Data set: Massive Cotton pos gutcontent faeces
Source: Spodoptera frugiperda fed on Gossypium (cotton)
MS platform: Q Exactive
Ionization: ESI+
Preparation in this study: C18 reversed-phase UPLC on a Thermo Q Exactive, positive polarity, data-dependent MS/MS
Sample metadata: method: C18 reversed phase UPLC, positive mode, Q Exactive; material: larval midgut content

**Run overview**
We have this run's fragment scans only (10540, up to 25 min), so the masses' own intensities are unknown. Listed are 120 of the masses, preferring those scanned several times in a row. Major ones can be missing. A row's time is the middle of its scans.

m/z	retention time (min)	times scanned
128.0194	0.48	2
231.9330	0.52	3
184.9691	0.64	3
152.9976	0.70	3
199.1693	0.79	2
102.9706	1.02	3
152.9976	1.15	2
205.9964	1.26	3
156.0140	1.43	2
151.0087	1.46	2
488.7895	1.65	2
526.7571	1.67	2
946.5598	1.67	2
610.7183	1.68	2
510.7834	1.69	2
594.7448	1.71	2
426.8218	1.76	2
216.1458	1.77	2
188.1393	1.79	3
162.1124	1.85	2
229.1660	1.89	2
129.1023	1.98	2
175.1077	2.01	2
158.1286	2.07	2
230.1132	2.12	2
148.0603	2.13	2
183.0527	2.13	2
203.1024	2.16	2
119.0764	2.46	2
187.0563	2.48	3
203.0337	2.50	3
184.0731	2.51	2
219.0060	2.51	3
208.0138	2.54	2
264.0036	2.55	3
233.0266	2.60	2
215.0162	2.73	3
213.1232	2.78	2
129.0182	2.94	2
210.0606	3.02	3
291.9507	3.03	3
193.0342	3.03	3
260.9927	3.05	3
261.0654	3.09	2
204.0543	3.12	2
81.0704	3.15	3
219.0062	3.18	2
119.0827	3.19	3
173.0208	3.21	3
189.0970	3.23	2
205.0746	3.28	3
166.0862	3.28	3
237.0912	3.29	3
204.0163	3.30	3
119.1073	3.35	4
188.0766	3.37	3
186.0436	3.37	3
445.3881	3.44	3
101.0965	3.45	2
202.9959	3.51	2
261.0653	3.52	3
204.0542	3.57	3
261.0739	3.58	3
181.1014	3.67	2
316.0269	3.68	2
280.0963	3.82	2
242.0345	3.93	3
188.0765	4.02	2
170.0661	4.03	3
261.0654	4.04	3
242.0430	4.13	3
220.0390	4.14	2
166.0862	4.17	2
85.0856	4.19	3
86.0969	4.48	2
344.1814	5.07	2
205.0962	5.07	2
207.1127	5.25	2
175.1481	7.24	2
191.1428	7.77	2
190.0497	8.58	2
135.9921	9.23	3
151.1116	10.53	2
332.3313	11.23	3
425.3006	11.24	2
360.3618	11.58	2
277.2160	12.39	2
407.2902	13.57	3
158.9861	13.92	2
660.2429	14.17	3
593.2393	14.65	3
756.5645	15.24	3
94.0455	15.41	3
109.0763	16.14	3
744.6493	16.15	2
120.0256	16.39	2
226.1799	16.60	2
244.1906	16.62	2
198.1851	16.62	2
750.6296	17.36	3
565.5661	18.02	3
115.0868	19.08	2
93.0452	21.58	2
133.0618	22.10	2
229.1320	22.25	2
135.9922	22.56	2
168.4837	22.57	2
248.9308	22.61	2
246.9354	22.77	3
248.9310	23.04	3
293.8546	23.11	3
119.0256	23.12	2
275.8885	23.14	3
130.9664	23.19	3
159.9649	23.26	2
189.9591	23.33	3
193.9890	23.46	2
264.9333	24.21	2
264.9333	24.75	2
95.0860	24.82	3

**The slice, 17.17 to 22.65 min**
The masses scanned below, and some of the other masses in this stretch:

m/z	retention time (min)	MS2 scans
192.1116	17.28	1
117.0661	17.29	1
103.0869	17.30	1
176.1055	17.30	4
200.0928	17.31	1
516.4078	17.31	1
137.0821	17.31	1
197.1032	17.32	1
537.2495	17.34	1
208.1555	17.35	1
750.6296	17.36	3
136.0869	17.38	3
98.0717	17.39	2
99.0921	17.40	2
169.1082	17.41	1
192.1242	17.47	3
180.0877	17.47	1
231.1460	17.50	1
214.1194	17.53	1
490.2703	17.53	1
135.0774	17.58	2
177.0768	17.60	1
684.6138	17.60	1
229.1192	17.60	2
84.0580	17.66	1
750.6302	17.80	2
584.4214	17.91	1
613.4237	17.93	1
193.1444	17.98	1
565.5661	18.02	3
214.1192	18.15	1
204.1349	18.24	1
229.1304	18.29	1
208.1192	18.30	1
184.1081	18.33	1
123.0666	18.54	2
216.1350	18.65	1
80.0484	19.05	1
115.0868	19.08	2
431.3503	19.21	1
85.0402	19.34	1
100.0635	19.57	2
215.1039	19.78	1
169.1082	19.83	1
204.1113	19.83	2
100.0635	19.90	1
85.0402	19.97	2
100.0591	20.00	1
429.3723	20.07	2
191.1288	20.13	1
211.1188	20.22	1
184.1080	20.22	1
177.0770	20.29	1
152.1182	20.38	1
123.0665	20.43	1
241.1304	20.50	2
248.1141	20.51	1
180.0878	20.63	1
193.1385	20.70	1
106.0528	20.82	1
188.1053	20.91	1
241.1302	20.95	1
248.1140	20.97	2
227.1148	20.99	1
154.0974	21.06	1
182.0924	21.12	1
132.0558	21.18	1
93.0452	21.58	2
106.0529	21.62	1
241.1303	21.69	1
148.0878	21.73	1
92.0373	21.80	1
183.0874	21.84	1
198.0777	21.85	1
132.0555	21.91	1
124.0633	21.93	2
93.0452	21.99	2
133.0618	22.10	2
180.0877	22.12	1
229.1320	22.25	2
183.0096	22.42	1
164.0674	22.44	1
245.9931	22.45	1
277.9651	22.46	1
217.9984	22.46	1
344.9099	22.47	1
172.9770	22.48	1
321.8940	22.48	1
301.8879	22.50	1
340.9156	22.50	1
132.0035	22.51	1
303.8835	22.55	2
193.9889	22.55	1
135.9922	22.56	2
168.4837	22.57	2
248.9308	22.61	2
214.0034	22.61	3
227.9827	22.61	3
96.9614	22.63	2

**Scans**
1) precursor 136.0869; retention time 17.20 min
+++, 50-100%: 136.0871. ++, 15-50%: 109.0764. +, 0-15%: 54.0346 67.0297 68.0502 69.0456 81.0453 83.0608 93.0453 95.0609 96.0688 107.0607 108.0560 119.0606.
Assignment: The ion is C7H10N3+.
Annotated peaks:
54.0346 = C3H4N+ loss of C4H6N2
67.0297 = C3H3N2+ loss of C4H7N
68.0502 = C4H6N+ loss of C3H4N2
69.0456 = C3H5N2+ loss of C4H5N
81.0453 = C4H5N2+ loss of C3H5N
83.0608 = C4H7N2+ loss of C3H3N
93.0453 = C5H5N2+ loss of C2H5N
95.0609 = C5H7N2+ loss of C2H3N
107.0607 = C6H7N2+ loss of CH3N
108.0560 = C5H6N3+ loss of C2H4
109.0764 = C6H9N2+ loss of HCN
119.0606 = C7H7N2+ loss of NH3
136.0871 = precursor

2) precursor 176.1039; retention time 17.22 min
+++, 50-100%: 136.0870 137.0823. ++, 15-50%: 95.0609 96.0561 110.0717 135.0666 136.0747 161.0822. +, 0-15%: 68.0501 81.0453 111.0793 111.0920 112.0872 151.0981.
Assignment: Ion formula probably C9H15NNaO+. Another ion of the same compound would help confirm this.
Annotated peaks:
68.0501 = C4H6N+
111.0793 = C5H12NaO+ loss of C4H3N
136.0747 = C6H11NNaO+ loss of C3H4

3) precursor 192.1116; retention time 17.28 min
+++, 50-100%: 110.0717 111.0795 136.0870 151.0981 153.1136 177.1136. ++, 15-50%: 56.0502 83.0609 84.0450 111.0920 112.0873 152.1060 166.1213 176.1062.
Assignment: By mass alone: 151.0981 C7H11N4+, 136.0870 C7H10N3+, 112.0873 C5H10N3+, 111.0920 C6H11N2+, 110.0717 C5H8N3+, 84.0450 C4H6NO+, 83.0609 C4H7N2+, 56.0502 C3H6N+. Possible markers: 110.0717 (histidine immonium), 84.0450 (glutamate or glutamine fragment).

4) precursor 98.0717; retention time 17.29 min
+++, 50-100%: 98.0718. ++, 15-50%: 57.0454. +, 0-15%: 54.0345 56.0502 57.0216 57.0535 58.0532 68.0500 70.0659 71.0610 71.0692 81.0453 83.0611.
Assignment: The ion is C4H8N3+.
Annotated peaks:
54.0345 = C3H4N+ loss of CH4N2
56.0502 = C3H6N+ loss of CH2N2
57.0454 = C2H5N2+ loss of C2H3N
71.0610 = C3H7N2+ loss of HCN
81.0453 = C4H5N2+ loss of NH3
98.0718 = precursor

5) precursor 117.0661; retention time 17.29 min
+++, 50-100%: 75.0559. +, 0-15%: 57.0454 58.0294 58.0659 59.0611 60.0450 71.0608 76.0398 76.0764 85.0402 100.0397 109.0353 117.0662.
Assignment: Likely formula C4H8N2O2 ([M+H]+, ion C4H9N2O2+).
Annotated peaks:
57.0454 = C2H5N2+ loss of C2H4O2
58.0294 = C2H4NO+ loss of C2H5NO
58.0659 = C3H8N+ loss of CHNO2
59.0611 = C2H7N2+ loss of C2H2O2
60.0450 = C2H6NO+ loss of C2H3NO
71.0608 = C3H7N2+ loss of CH2O2
75.0559 = C2H7N2O+ loss of C2H2O
85.0402 = C3H5N2O+ loss of CH4O
100.0397 = C4H6NO2+ loss of NH3
117.0662 = precursor
Ranked candidates for C4H8N2O2 [M+H]+:
N-acetyl-2-aminoacetamide, CC(=O)NC(=O)CN (0.11)
N-Acetylglycinamide, CC(=O)NCC(N)=O (0.09)
other (0.80)

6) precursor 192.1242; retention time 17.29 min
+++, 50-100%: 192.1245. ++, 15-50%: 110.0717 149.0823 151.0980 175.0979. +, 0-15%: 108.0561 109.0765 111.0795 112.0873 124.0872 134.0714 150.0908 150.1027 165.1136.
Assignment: The ion is C9H14N5+.
Annotated peaks:
108.0561 = C5H6N3+ loss of C4H8N2
109.0765 = C6H9N2+ loss of C3H5N3
110.0717 = C5H8N3+ loss of C4H6N2
112.0873 = C5H10N3+ loss of C4H4N2
124.0872 = C6H10N3+ loss of C3H4N2
134.0714 = C7H8N3+ loss of C2H6N2
149.0823 = C7H9N4+ loss of C2H5N
150.0908 = C7H10N4+•
150.1027 = C8H12N3+ loss of CH2N2
151.0980 = C7H11N4+ loss of C2H3N
165.1136 = C8H13N4+ loss of HCN
175.0979 = C9H11N4+ loss of NH3
192.1245 = precursor

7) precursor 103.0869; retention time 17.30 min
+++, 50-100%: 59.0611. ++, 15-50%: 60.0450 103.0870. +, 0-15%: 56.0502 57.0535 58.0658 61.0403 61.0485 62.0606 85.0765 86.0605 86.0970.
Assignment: Likely formula C4H10N2O ([M+H]+, ion C4H11N2O+).
Annotated peaks:
58.0658 = C3H8N+ loss of CH3NO
59.0611 = C2H7N2+ loss of C2H4O
60.0450 = C2H6NO+ loss of C2H5N
85.0765 = C4H9N2+ loss of H2O
86.0605 = C4H8NO+ loss of NH3
103.0870 = precursor
Ranked candidates for C4H10N2O [M+H]+:
2,5-dimethyl-1,3,4-oxadiazolidine, CC1NNC(C)O1 (0.09)
3,5-dimethyl-1,2,4-oxadiazolidine, CC1NOC(C)N1 (0.03)
other (0.88)

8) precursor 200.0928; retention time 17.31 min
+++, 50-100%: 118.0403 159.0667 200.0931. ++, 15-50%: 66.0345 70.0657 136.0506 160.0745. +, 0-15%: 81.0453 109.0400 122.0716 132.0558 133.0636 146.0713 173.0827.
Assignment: The ion is C10H10N5+.
Annotated peaks:
66.0345 = C4H4N+
118.0403 = C6H4N3+ loss of C4H6N2
122.0716 = C6H8N3+ loss of C4H2N2
132.0558 = C7H6N3+ loss of C3H4N2
146.0713 = C8H8N3+ loss of C2H2N2
159.0667 = C8H7N4+ loss of C2H3N
160.0745 = C8H8N4+•
173.0827 = C9H9N4+ loss of HCN
200.0931 = precursor

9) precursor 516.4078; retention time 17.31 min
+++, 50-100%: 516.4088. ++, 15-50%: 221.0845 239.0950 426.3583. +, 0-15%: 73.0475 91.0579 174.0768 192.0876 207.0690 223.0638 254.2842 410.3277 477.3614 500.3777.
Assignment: Best formula C29H57NO4S as [M+H]+; not identified further.
Annotated peaks:
91.0579 = C4H11S+
174.0768 = C7H12NO4+
207.0690 = C8H15O4S+
221.0845 = C9H17O4S+
254.2842 = C17H36N+
410.3277 = C24H44NO4+
426.3583 = C25H48NO4+ loss of C4H10S
500.3777 = C28H54NO4S+ loss of CH4
516.4088 = precursor

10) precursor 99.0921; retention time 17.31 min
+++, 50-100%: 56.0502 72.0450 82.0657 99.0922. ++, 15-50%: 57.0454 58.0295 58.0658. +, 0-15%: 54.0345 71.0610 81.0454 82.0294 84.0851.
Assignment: The ion is C5H11N2+.
Annotated peaks:
54.0345 = C3H4N+ loss of C2H7N
56.0502 = C3H6N+ loss of C2H5N
57.0454 = C2H5N2+ loss of C3H6
58.0658 = C3H8N+ loss of C2H3N
71.0610 = C3H7N2+ loss of C2H4
82.0657 = C5H8N+ loss of NH3
99.0922 = precursor

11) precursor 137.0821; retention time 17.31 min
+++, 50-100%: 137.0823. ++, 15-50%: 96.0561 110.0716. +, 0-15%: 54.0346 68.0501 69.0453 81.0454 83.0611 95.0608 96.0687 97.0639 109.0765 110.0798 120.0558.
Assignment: The ion is C6H9N4+.
Annotated peaks:
54.0346 = C3H4N+ loss of C3H5N3
68.0501 = C4H6N+ loss of C2H3N3
69.0453 = C3H5N2+ loss of C3H4N2
81.0454 = C4H5N2+ loss of C2H4N2
83.0611 = C4H7N2+ loss of C2H2N2
95.0608 = C5H7N2+ loss of CH2N2
96.0561 = C4H6N3+ loss of C2H3N
110.0716 = C5H8N3+ loss of HCN
120.0558 = C6H6N3+ loss of NH3
137.0823 = precursor

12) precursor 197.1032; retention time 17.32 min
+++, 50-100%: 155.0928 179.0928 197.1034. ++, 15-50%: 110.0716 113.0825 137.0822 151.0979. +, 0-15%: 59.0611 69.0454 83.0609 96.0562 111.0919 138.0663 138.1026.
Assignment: Likely formula C8H12N4O2 ([M+H]+, ion C8H13N4O2+).
Annotated peaks:
59.0611 = C2H7N2+
69.0454 = C3H5N2+
96.0562 = C4H6N3+
110.0716 = C5H8N3+ loss of C3H5NO2
111.0919 = C6H11N2+ loss of C2H2N2O2
113.0825 = C4H9N4+ loss of C4H4O2
137.0822 = C6H9N4+ loss of C2H4O2
138.0663 = C6H8N3O+ loss of C2H5NO
151.0979 = C7H11N4+ loss of CH2O2
155.0928 = C6H11N4O+ loss of C2H2O
179.0928 = C8H11N4O+ loss of H2O
197.1034 = precursor

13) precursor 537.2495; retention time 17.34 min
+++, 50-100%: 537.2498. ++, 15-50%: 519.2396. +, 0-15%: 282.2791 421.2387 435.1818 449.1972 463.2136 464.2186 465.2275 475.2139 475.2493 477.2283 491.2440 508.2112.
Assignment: Mass differences fit H2O to 519.2396. Formula candidates: C31H37O8+ 0.80. Assuming C31H37O8+: assigned ions: 519.2396 C31H35O7+, 491.2440 C30H35O6+, 477.2283 C29H33O6+, 475.2493 C30H35O5+, 475.2139 C29H31O6+, 465.2275 C28H33O6+, 463.2136 C28H31O6+, 449.1972 C27H29O6+, 435.1818 C26H27O6+, 421.2387 C27H33O4+.

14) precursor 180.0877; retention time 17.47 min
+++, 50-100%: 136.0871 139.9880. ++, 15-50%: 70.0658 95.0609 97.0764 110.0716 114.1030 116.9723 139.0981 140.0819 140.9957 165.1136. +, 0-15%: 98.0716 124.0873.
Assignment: By mass alone: 136.0871 C7H10N3+, 124.0873 C6H10N3+, 110.0716 C5H8N3+, 98.0716 C4H8N3+, 97.0764 C5H9N2+, 95.0609 C5H7N2+, 70.0658 C4H8N+. Possible markers: 110.0716 (histidine immonium), 70.0658 (proline immonium).

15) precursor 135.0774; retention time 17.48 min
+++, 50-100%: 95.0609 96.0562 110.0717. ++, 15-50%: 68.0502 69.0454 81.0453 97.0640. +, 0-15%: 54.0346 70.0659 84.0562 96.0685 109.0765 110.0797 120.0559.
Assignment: Mass differences fit 3 H2O to 81.0453. By mass alone: 120.0559 C6H6N3+, 84.0562 C3H6N3+, 70.0659 C4H8N+, 69.0454 C3H5N2+, 68.0502 C4H6N+.

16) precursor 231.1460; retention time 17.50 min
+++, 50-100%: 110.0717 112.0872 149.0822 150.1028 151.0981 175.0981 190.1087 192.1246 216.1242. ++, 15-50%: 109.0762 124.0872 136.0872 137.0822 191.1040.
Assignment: By mass alone: 124.0872 C6H10N3+, 112.0872 C5H10N3+, 110.0717 C5H8N3+, 109.0762 C6H9N2+. Possible markers: 110.0717 (histidine immonium).

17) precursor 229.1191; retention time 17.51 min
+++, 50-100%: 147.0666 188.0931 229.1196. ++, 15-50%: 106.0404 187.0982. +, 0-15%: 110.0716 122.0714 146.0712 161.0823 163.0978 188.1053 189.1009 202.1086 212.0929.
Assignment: Ion formula probably C11H13N6+.
Annotated peaks:
106.0404 = C5H4N3+
110.0716 = C5H8N3+
122.0714 = C6H8N3+
146.0712 = C8H8N3+ loss of C3H5N3
147.0666 = C7H7N4+ loss of C4H6N2
161.0823 = C8H9N4+ loss of C3H4N2
163.0978 = C8H11N4+ loss of C3H2N2
187.0982 = C10H11N4+ loss of CH2N2
188.0931 = C9H10N5+ loss of C2H3N
188.1053 = C10H12N4+•
189.1009 = C9H11N5+•
202.1086 = C10H12N5+ loss of HCN
212.0929 = C11H10N5+ loss of NH3
229.1196 = precursor

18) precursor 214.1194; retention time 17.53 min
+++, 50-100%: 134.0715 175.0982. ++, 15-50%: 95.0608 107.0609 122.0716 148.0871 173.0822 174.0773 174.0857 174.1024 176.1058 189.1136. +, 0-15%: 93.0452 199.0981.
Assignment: By mass alone: 148.0871 C8H10N3+, 122.0716 C6H8N3+, 107.0609 C6H7N2+, 95.0608 C5H7N2+, 93.0452 C5H5N2+.

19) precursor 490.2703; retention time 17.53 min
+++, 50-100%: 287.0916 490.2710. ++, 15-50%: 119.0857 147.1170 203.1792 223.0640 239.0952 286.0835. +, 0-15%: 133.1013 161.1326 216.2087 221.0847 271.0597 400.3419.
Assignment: By mass alone: 161.1326 C12H17+, 147.1170 C11H15+, 133.1013 C10H13+, 119.0857 C9H11+.

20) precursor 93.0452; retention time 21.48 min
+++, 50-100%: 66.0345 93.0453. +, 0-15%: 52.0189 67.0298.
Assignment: Likely formula C5H4N2 ([M+H]+, ion C5H5N2+).
Annotated peaks:
52.0189 = C3H2N+ loss of C2H3N
66.0345 = C4H4N+ loss of HCN
67.0298 = C3H3N2+ loss of C2H2
93.0453 = precursor

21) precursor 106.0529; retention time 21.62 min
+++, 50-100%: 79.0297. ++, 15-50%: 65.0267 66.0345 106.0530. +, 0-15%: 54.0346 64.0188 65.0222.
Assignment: By mass alone: 79.0297 C4H3N2+, 66.0345 C4H4N+.

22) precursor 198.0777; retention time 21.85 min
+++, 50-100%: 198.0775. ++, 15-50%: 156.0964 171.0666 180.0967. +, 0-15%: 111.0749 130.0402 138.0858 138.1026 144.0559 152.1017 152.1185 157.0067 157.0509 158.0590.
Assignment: Mass differences fit HCN to 171.0666. By mass alone: 144.0559 C8H6N3+, 138.1026 C7H12N3+, 130.0402 C7H4N3+.

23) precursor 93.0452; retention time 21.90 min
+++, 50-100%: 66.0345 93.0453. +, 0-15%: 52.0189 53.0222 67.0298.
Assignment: Likely formula C5H4N2 ([M+H]+, ion C5H5N2+).
Annotated peaks:
52.0189 = C3H2N+ loss of C2H3N
66.0345 = C4H4N+ loss of HCN
67.0298 = C3H3N2+ loss of C2H2
93.0453 = precursor

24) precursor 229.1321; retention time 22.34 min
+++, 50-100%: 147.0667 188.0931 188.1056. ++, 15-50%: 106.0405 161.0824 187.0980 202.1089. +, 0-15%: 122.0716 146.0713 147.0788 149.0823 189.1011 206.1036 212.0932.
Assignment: By mass alone: 161.0824 C8H9N4+.

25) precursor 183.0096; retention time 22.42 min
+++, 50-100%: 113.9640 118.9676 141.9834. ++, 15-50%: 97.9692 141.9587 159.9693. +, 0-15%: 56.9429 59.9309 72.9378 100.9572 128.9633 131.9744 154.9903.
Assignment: Reads as inorganic or metal-containing ion.

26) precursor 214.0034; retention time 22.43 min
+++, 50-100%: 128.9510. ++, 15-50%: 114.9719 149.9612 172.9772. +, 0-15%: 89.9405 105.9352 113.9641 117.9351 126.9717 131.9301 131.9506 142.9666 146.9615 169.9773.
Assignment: Reads as inorganic or metal-containing ion.

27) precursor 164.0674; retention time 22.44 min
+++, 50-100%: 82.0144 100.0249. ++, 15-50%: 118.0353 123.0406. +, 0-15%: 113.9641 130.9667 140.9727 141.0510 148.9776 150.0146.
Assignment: Likely magnesium adduct ion: MgC6H10N3O+.

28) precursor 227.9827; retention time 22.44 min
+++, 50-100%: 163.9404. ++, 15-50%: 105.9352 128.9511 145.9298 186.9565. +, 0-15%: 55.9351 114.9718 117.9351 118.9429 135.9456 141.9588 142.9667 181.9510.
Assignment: Reads as inorganic or metal-containing ion.

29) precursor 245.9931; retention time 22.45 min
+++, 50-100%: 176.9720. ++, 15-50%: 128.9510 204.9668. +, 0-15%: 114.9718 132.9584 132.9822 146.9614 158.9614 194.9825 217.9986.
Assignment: Reads as inorganic or metal-containing ion.

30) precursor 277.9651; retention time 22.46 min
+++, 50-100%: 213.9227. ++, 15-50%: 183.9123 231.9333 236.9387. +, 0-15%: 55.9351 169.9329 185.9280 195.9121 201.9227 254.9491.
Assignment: Reads as inorganic or metal-containing ion.

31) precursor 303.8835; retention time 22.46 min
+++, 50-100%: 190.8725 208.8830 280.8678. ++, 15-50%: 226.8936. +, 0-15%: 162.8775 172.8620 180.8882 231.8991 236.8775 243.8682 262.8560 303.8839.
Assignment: Reads as inorganic or metal-containing ion.

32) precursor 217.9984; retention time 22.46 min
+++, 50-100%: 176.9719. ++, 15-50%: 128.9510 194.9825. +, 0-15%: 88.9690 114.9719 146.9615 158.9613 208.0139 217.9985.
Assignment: Reads as inorganic or metal-containing ion.

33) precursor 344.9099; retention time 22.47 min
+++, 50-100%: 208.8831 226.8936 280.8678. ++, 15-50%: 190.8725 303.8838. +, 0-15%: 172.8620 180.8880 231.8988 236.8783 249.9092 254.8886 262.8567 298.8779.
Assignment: Reads as inorganic or metal-containing ion.

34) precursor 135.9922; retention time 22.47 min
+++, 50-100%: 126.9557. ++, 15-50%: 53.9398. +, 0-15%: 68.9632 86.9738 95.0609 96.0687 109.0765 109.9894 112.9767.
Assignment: Reads as inorganic or metal-containing ion.

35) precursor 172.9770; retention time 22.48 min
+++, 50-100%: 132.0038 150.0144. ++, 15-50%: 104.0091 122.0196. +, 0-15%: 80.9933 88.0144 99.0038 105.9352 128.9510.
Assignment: Reads as inorganic or metal-containing ion. A better scan would help confirm this.

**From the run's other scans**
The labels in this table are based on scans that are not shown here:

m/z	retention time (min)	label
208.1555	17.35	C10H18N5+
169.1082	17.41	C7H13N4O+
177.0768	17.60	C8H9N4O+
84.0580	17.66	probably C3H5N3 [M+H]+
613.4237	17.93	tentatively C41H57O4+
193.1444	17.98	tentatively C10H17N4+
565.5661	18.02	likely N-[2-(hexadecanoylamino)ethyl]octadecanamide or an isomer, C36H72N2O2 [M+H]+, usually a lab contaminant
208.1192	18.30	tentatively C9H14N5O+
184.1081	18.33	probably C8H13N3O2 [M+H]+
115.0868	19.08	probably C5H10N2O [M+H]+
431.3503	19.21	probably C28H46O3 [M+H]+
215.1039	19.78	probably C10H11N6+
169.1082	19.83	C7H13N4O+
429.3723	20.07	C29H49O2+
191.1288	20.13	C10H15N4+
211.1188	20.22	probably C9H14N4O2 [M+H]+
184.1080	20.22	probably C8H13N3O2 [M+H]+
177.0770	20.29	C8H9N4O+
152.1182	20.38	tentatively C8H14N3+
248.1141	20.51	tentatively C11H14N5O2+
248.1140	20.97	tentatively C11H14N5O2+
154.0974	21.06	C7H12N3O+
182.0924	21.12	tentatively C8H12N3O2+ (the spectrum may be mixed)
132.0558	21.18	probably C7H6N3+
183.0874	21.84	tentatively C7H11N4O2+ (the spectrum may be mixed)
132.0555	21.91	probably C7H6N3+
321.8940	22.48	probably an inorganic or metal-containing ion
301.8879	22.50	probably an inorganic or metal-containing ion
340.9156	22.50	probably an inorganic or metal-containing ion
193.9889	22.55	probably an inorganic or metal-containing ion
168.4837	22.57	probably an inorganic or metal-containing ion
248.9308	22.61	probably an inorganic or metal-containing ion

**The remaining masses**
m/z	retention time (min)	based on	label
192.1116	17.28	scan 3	no label
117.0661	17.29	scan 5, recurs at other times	probably C4H8N2O2 [M+H]+ (perhaps background, or a peak's tail)
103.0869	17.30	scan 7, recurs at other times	probably C4H10N2O [M+H]+ (perhaps background, or a peak's tail)
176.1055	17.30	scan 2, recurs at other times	tentatively C9H15NNaO+ (perhaps background, or a peak's tail)
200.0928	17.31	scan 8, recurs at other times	C10H10N5+ (perhaps background, or a peak's tail)
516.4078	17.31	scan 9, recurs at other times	probably C29H57NO4S [M+H]+ (perhaps background, or a peak's tail)
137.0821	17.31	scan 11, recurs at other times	C6H9N4+ (perhaps background, or a peak's tail)
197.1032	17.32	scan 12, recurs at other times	probably C8H12N4O2 [M+H]+ (perhaps background, or a peak's tail)
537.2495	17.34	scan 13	no label
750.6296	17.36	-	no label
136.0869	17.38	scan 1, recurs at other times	C7H10N3+ (perhaps background, or a peak's tail)
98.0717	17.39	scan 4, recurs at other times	C4H8N3+ (perhaps background, or a peak's tail)
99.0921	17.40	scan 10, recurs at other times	C5H11N2+ (perhaps background, or a peak's tail)
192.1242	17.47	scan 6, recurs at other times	C9H14N5+ (perhaps background, or a peak's tail)
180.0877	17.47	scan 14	no label
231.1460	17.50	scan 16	no label
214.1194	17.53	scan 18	no label
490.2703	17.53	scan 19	no label
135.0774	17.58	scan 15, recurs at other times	no label (perhaps background, or a peak's tail)
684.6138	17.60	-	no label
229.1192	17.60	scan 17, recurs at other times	tentatively C11H13N6+ (perhaps background, or a peak's tail)
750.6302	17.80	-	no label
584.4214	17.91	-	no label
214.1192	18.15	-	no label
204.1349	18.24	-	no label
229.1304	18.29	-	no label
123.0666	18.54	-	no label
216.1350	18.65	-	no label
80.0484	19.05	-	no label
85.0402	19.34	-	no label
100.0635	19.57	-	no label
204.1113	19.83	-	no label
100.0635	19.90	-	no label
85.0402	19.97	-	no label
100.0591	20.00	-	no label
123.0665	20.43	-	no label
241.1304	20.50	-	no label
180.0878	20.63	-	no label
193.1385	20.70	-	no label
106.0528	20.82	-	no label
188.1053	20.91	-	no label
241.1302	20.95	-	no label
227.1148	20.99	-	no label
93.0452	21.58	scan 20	probably C5H4N2 [M+H]+
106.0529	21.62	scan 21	no label
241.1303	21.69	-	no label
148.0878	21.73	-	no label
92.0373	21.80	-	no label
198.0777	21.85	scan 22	no label
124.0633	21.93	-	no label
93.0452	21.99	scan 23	probably C5H4N2 [M+H]+
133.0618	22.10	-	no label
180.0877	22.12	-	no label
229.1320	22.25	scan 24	no label
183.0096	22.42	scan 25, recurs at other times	probably an inorganic or metal-containing ion (perhaps background, or a peak's tail)
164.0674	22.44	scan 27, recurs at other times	probably a magnesium adduct ion (perhaps background, or a peak's tail)
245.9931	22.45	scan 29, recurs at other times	probably an inorganic or metal-containing ion (perhaps background, or a peak's tail)
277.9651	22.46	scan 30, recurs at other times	probably an inorganic or metal-containing ion (perhaps background, or a peak's tail)
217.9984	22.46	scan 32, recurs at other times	probably an inorganic or metal-containing ion (perhaps background, or a peak's tail)
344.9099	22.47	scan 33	probably an inorganic or metal-containing ion
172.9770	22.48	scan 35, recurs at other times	probably an inorganic or metal-containing ion (perhaps background, or a peak's tail)
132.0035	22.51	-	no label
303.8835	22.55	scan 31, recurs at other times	probably an inorganic or metal-containing ion (perhaps background, or a peak's tail)
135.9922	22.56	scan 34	probably an inorganic or metal-containing ion
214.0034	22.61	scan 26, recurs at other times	probably an inorganic or metal-containing ion (perhaps background, or a peak's tail)
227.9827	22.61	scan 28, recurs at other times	probably an inorganic or metal-containing ion (perhaps background, or a peak's tail)
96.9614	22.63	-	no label